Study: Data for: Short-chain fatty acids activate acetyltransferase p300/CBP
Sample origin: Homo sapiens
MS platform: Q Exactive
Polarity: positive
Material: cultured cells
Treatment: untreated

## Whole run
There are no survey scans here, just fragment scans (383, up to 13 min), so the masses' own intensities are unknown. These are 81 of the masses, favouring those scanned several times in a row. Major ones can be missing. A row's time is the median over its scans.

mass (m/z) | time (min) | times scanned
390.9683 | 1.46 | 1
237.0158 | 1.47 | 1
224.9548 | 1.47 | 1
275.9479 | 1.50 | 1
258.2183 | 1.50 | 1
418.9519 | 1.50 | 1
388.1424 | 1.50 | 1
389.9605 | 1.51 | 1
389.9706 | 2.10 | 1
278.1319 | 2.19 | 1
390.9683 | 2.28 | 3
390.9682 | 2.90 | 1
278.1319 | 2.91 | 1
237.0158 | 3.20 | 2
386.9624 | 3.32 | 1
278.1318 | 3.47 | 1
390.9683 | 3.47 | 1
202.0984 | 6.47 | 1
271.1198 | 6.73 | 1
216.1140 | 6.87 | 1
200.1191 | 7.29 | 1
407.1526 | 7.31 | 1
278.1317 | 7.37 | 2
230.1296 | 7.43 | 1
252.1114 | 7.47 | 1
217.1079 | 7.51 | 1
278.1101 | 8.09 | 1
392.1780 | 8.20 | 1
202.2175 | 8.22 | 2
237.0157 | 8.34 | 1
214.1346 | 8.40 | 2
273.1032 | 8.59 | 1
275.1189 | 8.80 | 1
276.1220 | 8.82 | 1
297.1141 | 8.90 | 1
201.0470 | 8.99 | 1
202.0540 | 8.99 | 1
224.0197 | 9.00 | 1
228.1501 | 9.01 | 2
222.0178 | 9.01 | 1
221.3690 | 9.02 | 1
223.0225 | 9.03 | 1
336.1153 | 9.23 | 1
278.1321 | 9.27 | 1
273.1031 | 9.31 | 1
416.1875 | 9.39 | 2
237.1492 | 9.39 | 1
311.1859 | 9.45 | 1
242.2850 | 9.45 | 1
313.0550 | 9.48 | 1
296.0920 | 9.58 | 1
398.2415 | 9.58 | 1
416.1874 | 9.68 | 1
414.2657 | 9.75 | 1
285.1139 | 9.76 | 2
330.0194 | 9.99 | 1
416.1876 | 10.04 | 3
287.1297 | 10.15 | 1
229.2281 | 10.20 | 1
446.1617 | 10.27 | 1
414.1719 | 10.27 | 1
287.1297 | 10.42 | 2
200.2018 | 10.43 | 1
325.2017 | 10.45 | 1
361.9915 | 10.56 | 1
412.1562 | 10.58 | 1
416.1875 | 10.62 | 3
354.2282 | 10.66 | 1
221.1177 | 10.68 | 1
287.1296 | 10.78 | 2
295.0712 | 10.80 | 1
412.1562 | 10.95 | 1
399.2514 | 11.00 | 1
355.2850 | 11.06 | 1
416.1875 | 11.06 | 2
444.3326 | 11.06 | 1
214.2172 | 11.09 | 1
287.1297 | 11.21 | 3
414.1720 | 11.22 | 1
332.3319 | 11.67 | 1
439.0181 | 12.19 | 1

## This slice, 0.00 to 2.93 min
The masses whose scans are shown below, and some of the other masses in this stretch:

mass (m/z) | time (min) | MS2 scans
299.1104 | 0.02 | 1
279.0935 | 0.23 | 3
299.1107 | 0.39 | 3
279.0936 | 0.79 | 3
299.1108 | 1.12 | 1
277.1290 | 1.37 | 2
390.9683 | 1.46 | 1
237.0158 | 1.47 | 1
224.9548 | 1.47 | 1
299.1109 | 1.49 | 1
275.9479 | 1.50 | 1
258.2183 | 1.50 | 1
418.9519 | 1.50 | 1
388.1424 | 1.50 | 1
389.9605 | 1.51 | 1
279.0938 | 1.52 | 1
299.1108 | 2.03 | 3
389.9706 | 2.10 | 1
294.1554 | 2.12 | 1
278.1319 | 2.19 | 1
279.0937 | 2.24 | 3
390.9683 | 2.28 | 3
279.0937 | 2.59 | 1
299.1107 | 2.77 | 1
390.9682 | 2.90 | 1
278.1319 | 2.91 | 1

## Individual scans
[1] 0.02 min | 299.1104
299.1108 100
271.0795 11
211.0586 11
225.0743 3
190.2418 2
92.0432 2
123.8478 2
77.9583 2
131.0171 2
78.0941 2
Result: Mass differences fit C2H4 to 271.0795. Fragment formulas: 271.0795 C10H16NaO7+, 225.0743 C9H14NaO5+, 211.0586 C8H12NaO5+. Likely Triethyl citrate, CCOC(=O)CC(O)(CC(=O)OCC)C(=O)OCC (C12H20O7, [M+Na]+). Estimated probability 0.89.
Possible structures for C12H20O7 [M+Na]+ (probability): Triethyl citrate, CCOC(=O)CC(O)(CC(=O)OCC)C(=O)OCC (89%); other (11%)

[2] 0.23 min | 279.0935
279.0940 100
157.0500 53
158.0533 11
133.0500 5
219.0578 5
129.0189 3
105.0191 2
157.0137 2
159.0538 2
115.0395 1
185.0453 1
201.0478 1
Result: Ion formula probably C18H16OP+.

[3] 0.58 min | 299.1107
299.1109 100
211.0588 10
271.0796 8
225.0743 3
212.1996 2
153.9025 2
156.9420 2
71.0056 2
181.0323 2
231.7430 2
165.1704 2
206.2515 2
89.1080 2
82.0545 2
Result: Mass differences fit C2H4 to 271.0796. Likely Triethyl citrate, CCOC(=O)CC(O)(CC(=O)OCC)C(=O)OCC (C12H20O7, [M+Na]+). A better scan would help confirm this. Estimated probability 0.84.
Possible structures for C12H20O7 [M+Na]+ (probability): Triethyl citrate, CCOC(=O)CC(O)(CC(=O)OCC)C(=O)OCC (84%); other (16%)

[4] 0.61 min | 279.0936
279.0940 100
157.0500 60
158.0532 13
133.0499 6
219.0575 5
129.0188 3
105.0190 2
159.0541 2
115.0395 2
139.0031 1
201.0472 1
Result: Ion formula probably C18H16OP+.

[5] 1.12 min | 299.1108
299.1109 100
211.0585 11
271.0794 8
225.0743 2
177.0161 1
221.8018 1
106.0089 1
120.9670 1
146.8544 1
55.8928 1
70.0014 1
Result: Mass differences fit C2H4 to 271.0794. Fragment formulas: 271.0794 C10H16NaO7+, 225.0743 C9H14NaO5+, 211.0585 C8H12NaO5+. Likely Triethyl citrate, CCOC(=O)CC(O)(CC(=O)OCC)C(=O)OCC (C12H20O7, [M+Na]+). Estimated probability 0.90.
Possible structures for C12H20O7 [M+Na]+ (probability): Triethyl citrate, CCOC(=O)CC(O)(CC(=O)OCC)C(=O)OCC (90%); other (10%)

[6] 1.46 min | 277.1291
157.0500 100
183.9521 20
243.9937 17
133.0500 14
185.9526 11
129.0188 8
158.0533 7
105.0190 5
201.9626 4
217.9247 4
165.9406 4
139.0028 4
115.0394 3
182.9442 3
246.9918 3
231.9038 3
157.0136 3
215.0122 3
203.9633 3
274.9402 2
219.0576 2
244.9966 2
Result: [M+H]+ of C12H20O7; probably Triethyl citrate, CCOC(=O)CC(O)(CC(=O)OCC)C(=O)OCC or a near isomer. Estimated probability 0.74.
Possible structures for C12H20O7 [M+H]+ (probability): Triethyl citrate, CCOC(=O)CC(O)(CC(=O)OCC)C(=O)OCC (37%); other (63%)

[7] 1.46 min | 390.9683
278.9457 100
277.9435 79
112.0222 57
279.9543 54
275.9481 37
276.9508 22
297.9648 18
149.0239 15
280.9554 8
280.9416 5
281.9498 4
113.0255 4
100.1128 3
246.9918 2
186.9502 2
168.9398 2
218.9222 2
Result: Reads as inorganic or metal-containing ion. Estimated probability 0.80.

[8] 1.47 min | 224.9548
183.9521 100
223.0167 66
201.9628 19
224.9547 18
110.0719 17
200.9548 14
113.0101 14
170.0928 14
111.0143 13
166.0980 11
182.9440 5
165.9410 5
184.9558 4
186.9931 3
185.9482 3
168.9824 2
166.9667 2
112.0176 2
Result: No formula scored well. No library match.

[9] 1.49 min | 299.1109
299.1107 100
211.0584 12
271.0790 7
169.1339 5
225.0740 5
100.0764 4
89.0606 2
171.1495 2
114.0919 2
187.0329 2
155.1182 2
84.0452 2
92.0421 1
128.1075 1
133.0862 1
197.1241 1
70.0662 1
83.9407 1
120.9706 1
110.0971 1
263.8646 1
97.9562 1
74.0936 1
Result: Mass differences fit C2H4 to 271.0790. [M+Na]+ of C12H20O7; probably Triethyl citrate, CCOC(=O)CC(O)(CC(=O)OCC)C(=O)OCC or a near isomer. Estimated probability 0.79. Class: Carboxylic acids and derivatives.
Possible structures for C12H20O7 [M+Na]+ (probability): Triethyl citrate, CCOC(=O)CC(O)(CC(=O)OCC)C(=O)OCC (35%); CCOC(=O)C(O)C1CCC(C(O)C(=O)OCC)O1 (4%); other (61%)

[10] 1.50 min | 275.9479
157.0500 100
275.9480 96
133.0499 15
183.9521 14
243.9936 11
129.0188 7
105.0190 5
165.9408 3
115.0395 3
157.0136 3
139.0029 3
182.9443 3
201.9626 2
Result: No formula scored well. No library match.

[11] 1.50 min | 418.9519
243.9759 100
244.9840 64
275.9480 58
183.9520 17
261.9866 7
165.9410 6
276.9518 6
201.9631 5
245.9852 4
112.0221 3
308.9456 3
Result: Reads as inorganic or metal-containing ion. Estimated probability 0.80.

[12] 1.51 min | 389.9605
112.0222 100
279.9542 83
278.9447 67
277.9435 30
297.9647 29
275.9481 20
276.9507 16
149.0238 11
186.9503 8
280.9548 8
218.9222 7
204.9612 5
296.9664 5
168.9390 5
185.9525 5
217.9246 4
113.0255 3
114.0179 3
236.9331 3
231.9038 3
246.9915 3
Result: Reads as inorganic or metal-containing ion. Estimated probability 0.80.

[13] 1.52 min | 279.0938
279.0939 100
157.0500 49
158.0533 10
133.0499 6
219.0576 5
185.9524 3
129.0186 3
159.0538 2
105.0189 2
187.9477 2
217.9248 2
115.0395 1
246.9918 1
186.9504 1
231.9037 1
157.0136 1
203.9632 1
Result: Ion formula probably C18H16OP+.

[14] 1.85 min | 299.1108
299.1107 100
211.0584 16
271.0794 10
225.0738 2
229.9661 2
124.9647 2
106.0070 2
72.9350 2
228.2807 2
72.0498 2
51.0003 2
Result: Mass differences fit C2H4 to 271.0794. Likely Triethyl citrate, CCOC(=O)CC(O)(CC(=O)OCC)C(=O)OCC (C12H20O7, [M+Na]+). A better scan would help confirm this. Estimated probability 0.89.
Possible structures for C12H20O7 [M+Na]+ (probability): Triethyl citrate, CCOC(=O)CC(O)(CC(=O)OCC)C(=O)OCC (89%); other (11%)

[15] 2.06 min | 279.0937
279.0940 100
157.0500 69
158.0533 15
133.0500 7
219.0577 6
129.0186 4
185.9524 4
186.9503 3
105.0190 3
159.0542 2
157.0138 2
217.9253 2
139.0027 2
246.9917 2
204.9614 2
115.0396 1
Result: Ion formula probably C18H16OP+.

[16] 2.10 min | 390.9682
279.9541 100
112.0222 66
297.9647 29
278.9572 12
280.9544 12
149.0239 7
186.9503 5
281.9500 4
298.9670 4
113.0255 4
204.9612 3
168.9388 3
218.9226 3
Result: Reads as inorganic or metal-containing ion. Estimated probability 0.80.

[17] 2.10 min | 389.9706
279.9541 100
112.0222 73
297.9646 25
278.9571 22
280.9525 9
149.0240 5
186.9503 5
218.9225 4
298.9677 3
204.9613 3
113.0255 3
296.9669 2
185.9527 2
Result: Reads as inorganic or metal-containing ion. Estimated probability 0.80.

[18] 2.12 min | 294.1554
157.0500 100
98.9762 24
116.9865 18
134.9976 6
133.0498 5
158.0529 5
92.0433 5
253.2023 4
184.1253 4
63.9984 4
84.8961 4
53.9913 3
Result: Tentatively Triethyl citrate, CCOC(=O)CC(O)(CC(=O)OCC)C(=O)OCC (C12H20O7, [M+NH4]+). Estimated probability 0.69.
Possible structures for C12H20O7 [M+NH4]+ (probability): Triethyl citrate, CCOC(=O)CC(O)(CC(=O)OCC)C(=O)OCC (69%); triethyl 1-hydroxypropane-1,2,3-tricarboxylate, CCOC(=O)CC(C(=O)OCC)C(O)C(=O)OCC (3%); other (28%)

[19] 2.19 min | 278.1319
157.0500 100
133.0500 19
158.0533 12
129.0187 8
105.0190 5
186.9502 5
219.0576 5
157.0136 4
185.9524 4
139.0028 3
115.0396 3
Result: Likely Triethyl citrate, CCOC(=O)CC(O)(CC(=O)OCC)C(=O)OCC (C12H20O7, [M+H]+). The selected precursor is its M+1 isotope peak. Estimated probability 0.80.

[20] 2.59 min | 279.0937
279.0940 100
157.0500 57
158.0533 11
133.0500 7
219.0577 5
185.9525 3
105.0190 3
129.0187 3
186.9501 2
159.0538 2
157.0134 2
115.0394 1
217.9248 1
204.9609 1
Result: Ion formula probably C18H16OP+.

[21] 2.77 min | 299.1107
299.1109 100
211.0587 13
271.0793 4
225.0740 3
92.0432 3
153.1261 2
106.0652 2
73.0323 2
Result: Mass differences fit C2H4 to 271.0793. Fragment formulas: 271.0793 C10H16NaO7+, 225.0740 C9H14NaO5+, 211.0587 C8H12NaO5+, 153.1261 C8H18NaO+. Likely Triethyl citrate, CCOC(=O)CC(O)(CC(=O)OCC)C(=O)OCC (C12H20O7, [M+Na]+). Estimated probability 0.89.
Possible structures for C12H20O7 [M+Na]+ (probability): Triethyl citrate, CCOC(=O)CC(O)(CC(=O)OCC)C(=O)OCC (89%); other (11%)

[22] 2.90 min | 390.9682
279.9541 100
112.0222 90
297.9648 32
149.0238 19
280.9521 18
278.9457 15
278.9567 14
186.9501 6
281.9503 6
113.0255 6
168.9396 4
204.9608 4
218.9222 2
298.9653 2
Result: Reads as inorganic or metal-containing ion. Estimated probability 0.80.

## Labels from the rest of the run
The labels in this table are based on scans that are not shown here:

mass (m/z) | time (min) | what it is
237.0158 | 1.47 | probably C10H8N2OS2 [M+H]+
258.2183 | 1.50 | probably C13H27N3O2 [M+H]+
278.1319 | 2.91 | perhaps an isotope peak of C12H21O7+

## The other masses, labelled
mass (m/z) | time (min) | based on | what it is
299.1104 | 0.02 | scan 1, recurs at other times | likely Triethyl citrate, C12H20O7 [M+Na]+, usually a lab contaminant (perhaps background, or a peak's tail)
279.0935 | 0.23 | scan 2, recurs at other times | tentatively C18H16OP+ (perhaps background, or a peak's tail)
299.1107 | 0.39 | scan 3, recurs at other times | likely Triethyl citrate, C12H20O7 [M+Na]+, usually a lab contaminant (perhaps background, or a peak's tail)
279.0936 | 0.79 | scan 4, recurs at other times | tentatively C18H16OP+ (perhaps background, or a peak's tail)
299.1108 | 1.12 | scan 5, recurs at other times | likely Triethyl citrate, C12H20O7 [M+Na]+, usually a lab contaminant (perhaps background, or a peak's tail)
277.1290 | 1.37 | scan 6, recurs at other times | likely Triethyl citrate or an isomer, C12H20O7 [M+H]+, usually a lab contaminant (perhaps background, or a peak's tail)
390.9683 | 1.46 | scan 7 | probably an inorganic or metal-containing ion
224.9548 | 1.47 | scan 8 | unknown
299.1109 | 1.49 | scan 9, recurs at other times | likely Triethyl citrate or an isomer, C12H20O7 [M+Na]+, usually a lab contaminant (perhaps background, or a peak's tail)
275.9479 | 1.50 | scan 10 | unknown
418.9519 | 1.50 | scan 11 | probably an inorganic or metal-containing ion
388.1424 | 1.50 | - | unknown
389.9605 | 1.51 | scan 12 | probably an inorganic or metal-containing ion
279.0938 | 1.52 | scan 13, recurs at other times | tentatively C18H16OP+ (perhaps background, or a peak's tail)
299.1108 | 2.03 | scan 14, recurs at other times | likely Triethyl citrate, C12H20O7 [M+Na]+, usually a lab contaminant (perhaps background, or a peak's tail)
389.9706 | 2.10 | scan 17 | probably an inorganic or metal-containing ion
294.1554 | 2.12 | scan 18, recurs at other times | tentatively Triethyl citrate, C12H20O7 [M+NH4]+, usually a lab contaminant (perhaps background, or a peak's tail)
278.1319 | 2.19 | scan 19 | perhaps an isotope peak of C12H21O7+
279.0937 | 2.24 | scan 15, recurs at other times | tentatively C18H16OP+ (perhaps background, or a peak's tail)
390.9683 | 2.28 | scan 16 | probably an inorganic or metal-containing ion
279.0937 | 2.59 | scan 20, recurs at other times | tentatively C18H16OP+ (perhaps background, or a peak's tail)
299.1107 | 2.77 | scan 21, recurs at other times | likely Triethyl citrate, C12H20O7 [M+Na]+, usually a lab contaminant (perhaps background, or a peak's tail)
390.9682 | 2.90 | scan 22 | probably an inorganic or metal-containing ion